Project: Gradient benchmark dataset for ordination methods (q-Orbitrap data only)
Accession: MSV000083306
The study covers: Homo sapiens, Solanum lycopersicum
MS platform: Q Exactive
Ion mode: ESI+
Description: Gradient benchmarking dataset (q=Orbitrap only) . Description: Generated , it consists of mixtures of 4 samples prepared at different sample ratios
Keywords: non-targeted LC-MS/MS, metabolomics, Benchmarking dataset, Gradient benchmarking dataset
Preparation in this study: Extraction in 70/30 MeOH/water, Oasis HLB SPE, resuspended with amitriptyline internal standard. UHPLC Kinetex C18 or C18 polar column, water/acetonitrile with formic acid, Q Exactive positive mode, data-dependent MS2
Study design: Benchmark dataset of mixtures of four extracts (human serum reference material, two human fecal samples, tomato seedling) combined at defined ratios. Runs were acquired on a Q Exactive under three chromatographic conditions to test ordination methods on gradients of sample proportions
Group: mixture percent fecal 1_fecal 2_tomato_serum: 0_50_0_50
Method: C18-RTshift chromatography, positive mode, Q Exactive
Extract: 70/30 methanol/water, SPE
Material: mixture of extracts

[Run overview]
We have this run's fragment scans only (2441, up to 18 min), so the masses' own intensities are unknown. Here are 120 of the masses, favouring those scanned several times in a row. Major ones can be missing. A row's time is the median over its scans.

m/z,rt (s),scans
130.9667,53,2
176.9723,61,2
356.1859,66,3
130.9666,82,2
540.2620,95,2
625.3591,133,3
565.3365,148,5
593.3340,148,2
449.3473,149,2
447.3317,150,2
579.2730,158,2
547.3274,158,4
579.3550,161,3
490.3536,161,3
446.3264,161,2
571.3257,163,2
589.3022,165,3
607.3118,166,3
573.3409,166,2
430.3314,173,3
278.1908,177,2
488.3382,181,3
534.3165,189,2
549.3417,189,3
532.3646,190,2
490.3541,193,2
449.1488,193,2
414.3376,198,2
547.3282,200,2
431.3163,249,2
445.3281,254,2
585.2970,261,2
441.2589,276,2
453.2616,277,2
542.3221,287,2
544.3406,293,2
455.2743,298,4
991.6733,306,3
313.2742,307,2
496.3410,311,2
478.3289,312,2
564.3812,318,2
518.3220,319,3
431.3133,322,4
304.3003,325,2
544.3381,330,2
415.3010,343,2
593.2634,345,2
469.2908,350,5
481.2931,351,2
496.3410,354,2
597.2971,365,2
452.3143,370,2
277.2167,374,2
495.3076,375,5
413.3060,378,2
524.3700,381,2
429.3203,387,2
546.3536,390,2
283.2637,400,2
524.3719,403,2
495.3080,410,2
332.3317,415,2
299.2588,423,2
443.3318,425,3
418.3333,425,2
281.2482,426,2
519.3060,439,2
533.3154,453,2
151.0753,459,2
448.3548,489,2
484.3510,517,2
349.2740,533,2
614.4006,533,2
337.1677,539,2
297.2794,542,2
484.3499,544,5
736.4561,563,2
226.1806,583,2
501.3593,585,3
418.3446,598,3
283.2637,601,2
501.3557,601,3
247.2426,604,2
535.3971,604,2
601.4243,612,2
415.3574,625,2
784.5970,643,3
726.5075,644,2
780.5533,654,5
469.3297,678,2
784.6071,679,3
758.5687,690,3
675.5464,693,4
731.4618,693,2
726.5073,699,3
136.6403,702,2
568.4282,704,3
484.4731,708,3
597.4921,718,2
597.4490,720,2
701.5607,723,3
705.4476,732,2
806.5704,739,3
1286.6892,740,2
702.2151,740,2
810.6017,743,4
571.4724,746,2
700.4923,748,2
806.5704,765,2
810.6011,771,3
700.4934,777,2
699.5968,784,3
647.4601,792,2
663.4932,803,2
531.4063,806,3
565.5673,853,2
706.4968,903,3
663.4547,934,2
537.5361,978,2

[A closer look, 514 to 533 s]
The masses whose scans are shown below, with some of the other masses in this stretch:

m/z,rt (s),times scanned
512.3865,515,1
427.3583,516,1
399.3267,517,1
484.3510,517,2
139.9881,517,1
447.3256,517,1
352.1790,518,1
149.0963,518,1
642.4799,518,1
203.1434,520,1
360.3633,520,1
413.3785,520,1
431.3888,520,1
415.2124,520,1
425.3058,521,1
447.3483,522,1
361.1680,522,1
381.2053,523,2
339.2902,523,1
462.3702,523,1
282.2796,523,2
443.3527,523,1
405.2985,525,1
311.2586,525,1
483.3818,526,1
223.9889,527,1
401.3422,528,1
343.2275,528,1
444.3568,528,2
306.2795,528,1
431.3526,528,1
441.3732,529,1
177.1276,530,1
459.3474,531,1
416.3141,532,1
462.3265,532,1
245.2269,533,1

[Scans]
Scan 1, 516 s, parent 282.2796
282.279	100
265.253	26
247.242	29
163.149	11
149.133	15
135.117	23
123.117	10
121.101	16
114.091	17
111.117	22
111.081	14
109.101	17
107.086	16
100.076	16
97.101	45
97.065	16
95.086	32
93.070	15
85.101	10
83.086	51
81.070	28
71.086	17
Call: Tentatively the lipid FA 18:1 amide (C18H35NO, [M+H]+).
Peak assignments:
- 282.279: C18H36NO+ (precursor)
- 265.253: C18H33O+
- 247.242: C18H31+
- 149.133: C11H17+
- 135.117: C10H15+
- 123.117: C9H15+
- 114.091: C6H12NO+
- 111.117: C8H15+
- 111.081: C7H11O+
- 109.101: C8H13+
- 107.086: C8H11+
- 100.076: C5H10NO+
- 97.101: C7H13+
- 97.065: C6H9O+
- 95.086: C7H11+
- 93.070: C7H9+
- 85.101: C6H13+
- 83.086: C6H11+
- 81.070: C6H9+
- 71.086: C5H11+

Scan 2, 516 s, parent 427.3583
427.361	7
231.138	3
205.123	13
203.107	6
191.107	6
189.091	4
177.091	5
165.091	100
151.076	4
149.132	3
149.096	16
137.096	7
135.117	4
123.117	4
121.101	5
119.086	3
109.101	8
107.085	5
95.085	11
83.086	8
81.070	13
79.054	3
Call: Ion formula C29H47O2+; adduct and structure open. Class: Prenol lipids.
Peak assignments:
- 427.361: C29H47O2+ (precursor)
- 205.123: C13H17O2+
- 203.107: C13H15O2+
- 191.107: C12H15O2+
- 189.091: C12H13O2+
- 177.091: C11H13O2+
- 165.091: C10H13O2+
- 149.096: C10H13O+
- 137.096: C9H13O+
- 123.117: C9H15+
- 109.101: C8H13+
- 107.085: C8H11+
- 95.085: C7H11+
- 83.086: C6H11+
- 81.070: C6H9+

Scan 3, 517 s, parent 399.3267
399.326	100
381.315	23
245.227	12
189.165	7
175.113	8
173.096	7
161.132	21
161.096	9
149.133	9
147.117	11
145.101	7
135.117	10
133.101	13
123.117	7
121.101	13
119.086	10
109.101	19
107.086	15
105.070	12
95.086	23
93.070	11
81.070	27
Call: Ion formula C27H43O2+; adduct and structure open.
Structure candidates, most likely first:
- CC(C)C(O)CCC(C)C1CCC2C3C=CC4=CC(=O)CCC4(C)C3CCC12C as [M+H]+, p=0.20
- 25-hydroxycholest-4,6-dien-3-one, CC(CCCC(C)(C)O)C1CCC2C3C=CC4=CC(=O)CCC4(C)C3CCC12C as [M+H]+, p=0.07
- C=C1CCC(=O)CC1=CC=C1CCCC2(C)C1CCC2C(C)CCCC(C)(C)O as [M+H]+ (in silico), p=0.05
- Calcitriol, C=C1C(=CC=C2CCCC3(C)C2CCC3C(C)CCCC(C)(C)O)CC(O)CC1O as [M+H-H2O]+, p=0.04
- something else, p=0.64
Peak assignments:
- 399.326: C27H43O2+ (precursor)
- 381.315: C27H41O+
- 245.227: C18H29+
- 189.165: C14H21+
- 175.113: C12H15O+
- 173.096: C12H13O+
- 161.132: C12H17+
- 161.096: C11H13O+
- 149.133: C11H17+
- 147.117: C11H15+
- 145.101: C11H13+
- 135.117: C10H15+
- 133.101: C10H13+
- 123.117: C9H15+
- 119.086: C9H11+
- 109.101: C8H13+
- 107.086: C8H11+
- 105.070: C8H9+
- 95.086: C7H11+
- 93.070: C7H9+
- 81.070: C6H9+

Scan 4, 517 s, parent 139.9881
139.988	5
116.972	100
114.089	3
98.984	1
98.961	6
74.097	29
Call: Reads as inorganic or metal-containing ion.

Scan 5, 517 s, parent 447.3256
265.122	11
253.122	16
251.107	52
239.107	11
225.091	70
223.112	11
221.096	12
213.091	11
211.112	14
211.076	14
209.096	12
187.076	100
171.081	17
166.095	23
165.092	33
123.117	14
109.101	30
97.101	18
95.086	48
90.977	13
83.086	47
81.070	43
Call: Likely formula C31H42O2 ([M+H]+, ion C31H43O2+). Class: Prenol lipids.
Structure candidates for C31H42O2 [M+H]+, most likely first:
- CC(=CCCC(C)=CCC1=C(C)C(=O)c2ccccc2C1=O)CCC=C(C)CCCC(C)C (in silico), p=0.14
- CC(C)=CCCC(C)=CCCC(C)=CCCC1(C)CCc2c(C)c(O)c3ccccc3c2O1, p=0.03
- something else, p=0.83
Peak assignments:
- 265.122: C18H17O2+
- 253.122: C17H17O2+
- 251.107: C17H15O2+
- 239.107: C16H15O2+
- 225.091: C15H13O2+
- 223.112: C16H15O+
- 221.096: C16H13O+
- 213.091: C14H13O2+
- 211.112: C15H15O+
- 211.076: C14H11O2+
- 209.096: C15H13O+
- 187.076: C12H11O2+
- 171.081: C12H11O+
- 165.092: C10H13O2+
- 123.117: C9H15+
- 109.101: C8H13+
- 97.101: C7H13+
- 95.086: C7H11+
- 83.086: C6H11+
- 81.070: C6H9+

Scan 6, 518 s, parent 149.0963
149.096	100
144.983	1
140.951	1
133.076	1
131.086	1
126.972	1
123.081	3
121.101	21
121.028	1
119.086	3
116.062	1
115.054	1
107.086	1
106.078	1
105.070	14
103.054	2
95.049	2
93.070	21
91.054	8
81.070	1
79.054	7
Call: Ion formula C10H13O+; adduct and structure open.
Peak assignments:
- 149.096: C10H13O+ (precursor)
- 123.081: C8H11O+
- 119.086: C9H11+
- 107.086: C8H11+
- 105.070: C8H9+
- 103.054: C8H7+
- 95.049: C6H7O+
- 93.070: C7H9+
- 91.054: C7H7+
- 81.070: C6H9+
- 79.054: C6H7+

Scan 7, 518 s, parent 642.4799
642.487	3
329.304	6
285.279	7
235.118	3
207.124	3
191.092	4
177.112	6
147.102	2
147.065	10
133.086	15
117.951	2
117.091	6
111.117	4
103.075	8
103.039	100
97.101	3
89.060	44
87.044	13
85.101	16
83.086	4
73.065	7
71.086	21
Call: Likely formula C32H64O11 ([M+NH4]+, ion C32H68NO11+). Class: Carboxylic acids and derivatives.
Peak assignments:
- 642.487: C32H68NO11+ (precursor)
- 285.279: C18H37O2+
- 191.092: C8H15O5+
- 177.112: C8H17O4+
- 147.065: C6H11O4+
- 133.086: C6H13O3+
- 117.091: C6H13O2+
- 103.075: C5H11O2+
- 103.039: C4H7O3+
- 89.060: C4H9O2+
- 87.044: C4H7O2+
- 85.101: C6H13+
- 83.086: C6H11+
- 73.065: C4H9O+
- 71.086: C5H11+

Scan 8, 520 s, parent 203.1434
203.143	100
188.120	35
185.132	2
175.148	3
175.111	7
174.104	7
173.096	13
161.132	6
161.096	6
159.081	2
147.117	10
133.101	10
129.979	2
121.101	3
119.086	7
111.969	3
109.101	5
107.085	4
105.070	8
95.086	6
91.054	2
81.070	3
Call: Ion formula C14H19O+; adduct and structure open.
Peak assignments:
- 203.143: C14H19O+ (precursor)
- 188.120: C13H16O+•
- 185.132: C14H17+
- 175.148: C13H19+
- 175.111: C12H15O+
- 174.104: C12H14O+•
- 173.096: C12H13O+
- 161.132: C12H17+
- 161.096: C11H13O+
- 159.081: C11H11O+
- 147.117: C11H15+
- 133.101: C10H13+
- 119.086: C9H11+
- 109.101: C8H13+
- 107.085: C8H11+
- 105.070: C8H9+
- 95.086: C7H11+
- 91.054: C7H7+
- 81.070: C6H9+

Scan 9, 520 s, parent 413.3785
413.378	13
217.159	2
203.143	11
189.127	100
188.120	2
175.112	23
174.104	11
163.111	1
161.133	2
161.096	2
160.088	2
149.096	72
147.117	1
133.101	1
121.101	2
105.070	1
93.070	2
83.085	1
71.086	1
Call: Ion formula C29H49O+; adduct and structure open. Class: Prenol lipids.
Peak assignments:
- 413.378: C29H49O+ (precursor)
- 203.143: C14H19O+
- 189.127: C13H17O+
- 175.112: C12H15O+
- 174.104: C12H14O+•
- 149.096: C10H13O+

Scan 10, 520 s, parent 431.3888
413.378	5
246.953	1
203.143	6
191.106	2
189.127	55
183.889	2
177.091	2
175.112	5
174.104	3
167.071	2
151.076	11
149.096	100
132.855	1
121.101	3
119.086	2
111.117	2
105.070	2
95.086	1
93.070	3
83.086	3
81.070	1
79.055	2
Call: Ion formula C29H51O2+; adduct and structure open. Class: Prenol lipids.
Peak assignments:
- 413.378: C29H49O+
- 203.143: C14H19O+
- 189.127: C13H17O+
- 175.112: C12H15O+
- 151.076: C9H11O2+
- 149.096: C10H13O+

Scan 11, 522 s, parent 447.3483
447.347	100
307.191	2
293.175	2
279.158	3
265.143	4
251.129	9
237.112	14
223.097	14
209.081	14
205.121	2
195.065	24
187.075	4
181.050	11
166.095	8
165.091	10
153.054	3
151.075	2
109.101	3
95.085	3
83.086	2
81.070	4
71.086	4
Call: Ion formula probably C28H47O4+.
Peak assignments:
- 447.347: C28H47O4+ (precursor)
- 307.191: C18H27O4+
- 293.175: C17H25O4+
- 251.129: C14H19O4+
- 237.112: C13H17O4+
- 223.097: C12H15O4+
- 209.081: C11H13O4+
- 195.065: C10H11O4+
- 187.075: C12H11O2+
- 181.050: C9H9O4+
- 165.091: C10H13O2+
- 153.054: C8H9O3+
- 151.075: C9H11O2+
- 109.101: C8H13+
- 95.085: C7H11+
- 83.086: C6H11+
- 81.070: C6H9+
- 71.086: C5H11+

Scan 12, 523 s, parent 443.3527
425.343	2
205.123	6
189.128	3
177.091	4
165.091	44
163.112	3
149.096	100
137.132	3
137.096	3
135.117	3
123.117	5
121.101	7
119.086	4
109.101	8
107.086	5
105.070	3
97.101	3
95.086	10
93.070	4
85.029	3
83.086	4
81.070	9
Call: Ion formula C29H47O3+; adduct and structure open. Class: Prenol lipids.
Peak assignments:
- 205.123: C13H17O2+
- 165.091: C10H13O2+
- 149.096: C10H13O+
- 123.117: C9H15+
- 109.101: C8H13+
- 107.086: C8H11+
- 95.086: C7H11+
- 81.070: C6H9+

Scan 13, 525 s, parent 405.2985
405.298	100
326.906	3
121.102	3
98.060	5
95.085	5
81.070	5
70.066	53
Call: Small ions: 98.060 C5H8NO+, 95.085 C7H11+, 81.070 C6H9+, 70.066 C4H8N+.

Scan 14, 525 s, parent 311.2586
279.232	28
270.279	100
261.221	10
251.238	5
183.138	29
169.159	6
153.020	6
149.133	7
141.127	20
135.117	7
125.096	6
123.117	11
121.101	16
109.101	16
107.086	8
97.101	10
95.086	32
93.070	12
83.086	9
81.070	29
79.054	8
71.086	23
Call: Ion formula C19H35O3+; adduct and structure open.
Peak assignments:
- 279.232: C18H31O2+
- 261.221: C18H29O+
- 251.238: C17H31O+
- 183.138: C11H19O2+
- 169.159: C11H21O+
- 149.133: C11H17+
- 141.127: C9H17O+
- 135.117: C10H15+
- 125.096: C8H13O+
- 123.117: C9H15+
- 109.101: C8H13+
- 107.086: C8H11+
- 97.101: C7H13+
- 95.086: C7H11+
- 93.070: C7H9+
- 83.086: C6H11+
- 81.070: C6H9+
- 79.054: C6H7+
- 71.086: C5H11+

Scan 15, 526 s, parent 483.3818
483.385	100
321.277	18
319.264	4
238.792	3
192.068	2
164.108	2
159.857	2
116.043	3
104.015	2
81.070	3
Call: Small ions: 164.108 C10H14NO+, 81.070 C6H9+.

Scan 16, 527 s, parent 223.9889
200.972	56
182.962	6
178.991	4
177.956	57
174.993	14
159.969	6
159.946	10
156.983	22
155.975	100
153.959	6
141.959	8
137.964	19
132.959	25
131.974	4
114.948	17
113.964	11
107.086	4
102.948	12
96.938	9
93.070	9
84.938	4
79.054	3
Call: Reads as inorganic or metal-containing ion.

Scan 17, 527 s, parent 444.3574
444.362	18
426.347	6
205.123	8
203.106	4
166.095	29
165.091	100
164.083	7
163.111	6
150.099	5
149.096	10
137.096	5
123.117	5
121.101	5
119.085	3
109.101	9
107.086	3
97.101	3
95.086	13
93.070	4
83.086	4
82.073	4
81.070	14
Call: Ion formula probably C29H47O3+. Class: Prenol lipids. What was isolated is the M+1 isotope of that ion.

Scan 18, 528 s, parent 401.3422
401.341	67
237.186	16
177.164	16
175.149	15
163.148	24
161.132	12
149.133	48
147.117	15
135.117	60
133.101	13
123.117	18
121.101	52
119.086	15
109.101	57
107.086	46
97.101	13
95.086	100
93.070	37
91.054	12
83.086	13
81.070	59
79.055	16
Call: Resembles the [M+H-H2O]+ spectrum of Lithocholic acid (CC(CCC(=O)O)C1CCC2C3CCC4CC(O)CCC4(C)C3CCC12C, m/z 359.2945); the precursor differs by +C3H6. That gives C27H45O2+. The link is tentative.
Peak assignments:
- 401.341: C27H45O2+ (precursor)
- 237.186: C15H25O2+
- 177.164: C13H21+
- 175.149: C13H19+
- 163.148: C12H19+
- 161.132: C12H17+
- 149.133: C11H17+
- 147.117: C11H15+
- 135.117: C10H15+
- 133.101: C10H13+
- 123.117: C9H15+
- 119.086: C9H11+
- 109.101: C8H13+
- 107.086: C8H11+
- 97.101: C7H13+
- 95.086: C7H11+
- 93.070: C7H9+
- 83.086: C6H11+
- 81.070: C6H9+
- 79.055: C6H7+

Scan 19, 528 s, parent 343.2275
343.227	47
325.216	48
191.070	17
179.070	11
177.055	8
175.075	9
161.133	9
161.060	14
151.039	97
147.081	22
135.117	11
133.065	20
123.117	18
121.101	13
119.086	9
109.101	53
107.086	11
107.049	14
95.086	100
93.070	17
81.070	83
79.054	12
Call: [M+H]+ of C22H30O3; a weak lead is C=CCC=CCC=CCCCCCCCc1cccc(O)c1C(=O)O or something close to it.
Peak assignments:
- 343.227: C22H31O3+ (precursor)
- 325.216: C22H29O2+
- 191.070: C11H11O3+
- 179.070: C10H11O3+
- 177.055: C10H9O3+
- 175.075: C11H11O2+
- 161.133: C12H17+
- 161.060: C10H9O2+
- 151.039: C8H7O3+
- 147.081: C10H11O+
- 135.117: C10H15+
- 133.065: C9H9O+
- 123.117: C9H15+
- 119.086: C9H11+
- 109.101: C8H13+
- 107.086: C8H11+
- 107.049: C7H7O+
- 95.086: C7H11+
- 93.070: C7H9+
- 81.070: C6H9+
- 79.054: C6H7+

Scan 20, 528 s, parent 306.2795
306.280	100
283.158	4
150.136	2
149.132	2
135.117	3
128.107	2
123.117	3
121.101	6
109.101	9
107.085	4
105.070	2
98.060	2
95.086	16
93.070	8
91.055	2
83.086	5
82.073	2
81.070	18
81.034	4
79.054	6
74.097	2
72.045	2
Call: Likely formula C20H35NO ([M+H]+, ion C20H36NO+).
Peak assignments:
- 306.280: C20H36NO+ (precursor)
- 149.132: C11H17+
- 135.117: C10H15+
- 128.107: C7H14NO+
- 123.117: C9H15+
- 109.101: C8H13+
- 107.085: C8H11+
- 105.070: C8H9+
- 98.060: C5H8NO+
- 95.086: C7H11+
- 93.070: C7H9+
- 91.055: C7H7+
- 83.086: C6H11+
- 81.070: C6H9+
- 81.034: C5H5O+
- 79.054: C6H7+
- 74.097: C4H12N+
- 72.045: C3H6NO+

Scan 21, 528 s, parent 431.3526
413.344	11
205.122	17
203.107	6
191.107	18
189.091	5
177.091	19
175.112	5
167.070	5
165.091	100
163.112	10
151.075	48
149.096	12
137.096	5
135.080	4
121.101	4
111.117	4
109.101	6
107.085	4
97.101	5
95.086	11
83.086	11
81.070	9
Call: Ion formula C28H47O3+; adduct and structure open. Class: Prenol lipids.
Peak assignments:
- 205.122: C13H17O2+
- 203.107: C13H15O2+
- 191.107: C12H15O2+
- 189.091: C12H13O2+
- 177.091: C11H13O2+
- 175.112: C12H15O+
- 167.070: C9H11O3+
- 165.091: C10H13O2+
- 163.112: C11H15O+
- 151.075: C9H11O2+
- 149.096: C10H13O+
- 137.096: C9H13O+
- 111.117: C8H15+
- 109.101: C8H13+
- 97.101: C7H13+
- 95.086: C7H11+
- 83.086: C6H11+
- 81.070: C6H9+

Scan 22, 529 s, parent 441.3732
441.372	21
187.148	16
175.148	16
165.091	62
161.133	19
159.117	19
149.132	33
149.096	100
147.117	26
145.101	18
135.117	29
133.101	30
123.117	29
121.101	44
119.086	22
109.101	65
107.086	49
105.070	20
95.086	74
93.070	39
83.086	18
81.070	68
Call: Likely formula C30H48O2 ([M+H]+, ion C30H49O2+). Class: Prenol lipids.
Structure candidates for C30H48O2 [M+H]+, most likely first:
- allobetulone, CC1(C)CCC23CCC4(C)C(CCC5C6(C)CCC(=O)C(C)(C)C6CCC54C)C2C1OC3, p=0.08
- Canophyllal, CC1C(=O)CCC2C1(C)CCC1C2(C)CCC2(C)C3CC(C)(C)CCC3(C=O)CCC12C, p=0.06
- something else, p=0.86
Peak assignments:
- 441.372: C30H49O2+ (precursor)
- 187.148: C14H19+
- 175.148: C13H19+
- 165.091: C10H13O2+
- 161.133: C12H17+
- 159.117: C12H15+
- 149.132: C11H17+
- 149.096: C10H13O+
- 147.117: C11H15+
- 145.101: C11H13+
- 135.117: C10H15+
- 133.101: C10H13+
- 123.117: C9H15+
- 119.086: C9H11+
- 109.101: C8H13+
- 107.086: C8H11+
- 105.070: C8H9+
- 95.086: C7H11+
- 93.070: C7H9+
- 83.086: C6H11+
- 81.070: C6H9+

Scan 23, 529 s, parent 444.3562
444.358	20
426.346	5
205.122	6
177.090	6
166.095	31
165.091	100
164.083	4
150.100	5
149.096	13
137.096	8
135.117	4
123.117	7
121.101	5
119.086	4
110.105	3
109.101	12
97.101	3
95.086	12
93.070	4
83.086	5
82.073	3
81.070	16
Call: Ion formula C29H47O3+; adduct and structure open. Class: Prenol lipids. What was isolated is the M+1 isotope of that ion.

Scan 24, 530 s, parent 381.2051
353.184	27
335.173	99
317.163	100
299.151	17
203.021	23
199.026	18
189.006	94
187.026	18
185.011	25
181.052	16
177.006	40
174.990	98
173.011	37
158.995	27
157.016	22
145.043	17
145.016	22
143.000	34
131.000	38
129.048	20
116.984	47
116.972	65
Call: Unknown.

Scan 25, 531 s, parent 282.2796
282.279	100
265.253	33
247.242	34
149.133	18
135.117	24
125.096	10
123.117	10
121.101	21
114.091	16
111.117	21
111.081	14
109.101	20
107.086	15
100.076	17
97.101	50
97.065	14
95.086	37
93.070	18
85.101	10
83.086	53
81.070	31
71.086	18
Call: Tentatively the lipid FA 18:1 amide (C18H35NO, [M+H]+).
Peak assignments:
- 282.279: C18H36NO+ (precursor)
- 265.253: C18H33O+
- 247.242: C18H31+
- 149.133: C11H17+
- 135.117: C10H15+
- 125.096: C8H13O+
- 123.117: C9H15+
- 114.091: C6H12NO+
- 111.117: C8H15+
- 111.081: C7H11O+
- 109.101: C8H13+
- 107.086: C8H11+
- 100.076: C5H10NO+
- 97.101: C7H13+
- 97.065: C6H9O+
- 95.086: C7H11+
- 93.070: C7H9+
- 85.101: C6H13+
- 83.086: C6H11+
- 81.070: C6H9+
- 71.086: C5H11+

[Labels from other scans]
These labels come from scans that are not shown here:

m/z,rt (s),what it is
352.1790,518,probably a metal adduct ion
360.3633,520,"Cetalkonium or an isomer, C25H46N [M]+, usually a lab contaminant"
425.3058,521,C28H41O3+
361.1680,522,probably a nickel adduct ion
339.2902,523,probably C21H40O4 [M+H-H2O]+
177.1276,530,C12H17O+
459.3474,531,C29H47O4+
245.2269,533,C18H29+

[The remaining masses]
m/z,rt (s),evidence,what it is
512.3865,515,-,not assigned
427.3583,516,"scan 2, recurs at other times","C29H47O2+ (perhaps background, or a peak's tail)"
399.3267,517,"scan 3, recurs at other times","C27H43O2+ (perhaps background, or a peak's tail)"
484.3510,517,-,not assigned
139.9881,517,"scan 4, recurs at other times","probably an inorganic or metal-containing ion (perhaps background, or a peak's tail)"
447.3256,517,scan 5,probably C31H42O2 [M+H]+
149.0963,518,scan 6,C10H13O+
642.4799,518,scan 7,probably C32H64O11 [M+NH4]+
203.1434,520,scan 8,C14H19O+
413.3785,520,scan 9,C29H49O+
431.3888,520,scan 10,C29H51O2+
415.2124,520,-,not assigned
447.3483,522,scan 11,tentatively C28H47O4+
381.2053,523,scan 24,not assigned
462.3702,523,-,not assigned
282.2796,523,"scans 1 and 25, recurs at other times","tentatively FA 18:1 amide, C18H35NO [M+H]+, usually a lab contaminant (perhaps background, or a peak's tail)"
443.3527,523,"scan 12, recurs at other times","C29H47O3+ (perhaps background, or a peak's tail)"
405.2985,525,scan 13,not assigned
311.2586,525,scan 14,C19H35O3+
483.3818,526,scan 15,not assigned
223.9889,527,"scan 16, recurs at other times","probably an inorganic or metal-containing ion (perhaps background, or a peak's tail)"
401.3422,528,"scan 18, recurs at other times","C27H45O2+ (perhaps background, or a peak's tail)"
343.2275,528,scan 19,"tentatively C=CCC=CCC=CCCCCCCCc1cccc(O)c1C(=O)O or an isomer, C22H30O3 [M+H]+"
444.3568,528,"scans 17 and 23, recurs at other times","perhaps an isotope peak of C29H47O3+ (perhaps background, or a peak's tail)"
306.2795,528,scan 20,probably C20H35NO [M+H]+
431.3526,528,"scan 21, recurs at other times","C28H47O3+ (perhaps background, or a peak's tail)"
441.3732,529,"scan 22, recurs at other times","probably C30H48O2 [M+H]+ (perhaps background, or a peak's tail)"
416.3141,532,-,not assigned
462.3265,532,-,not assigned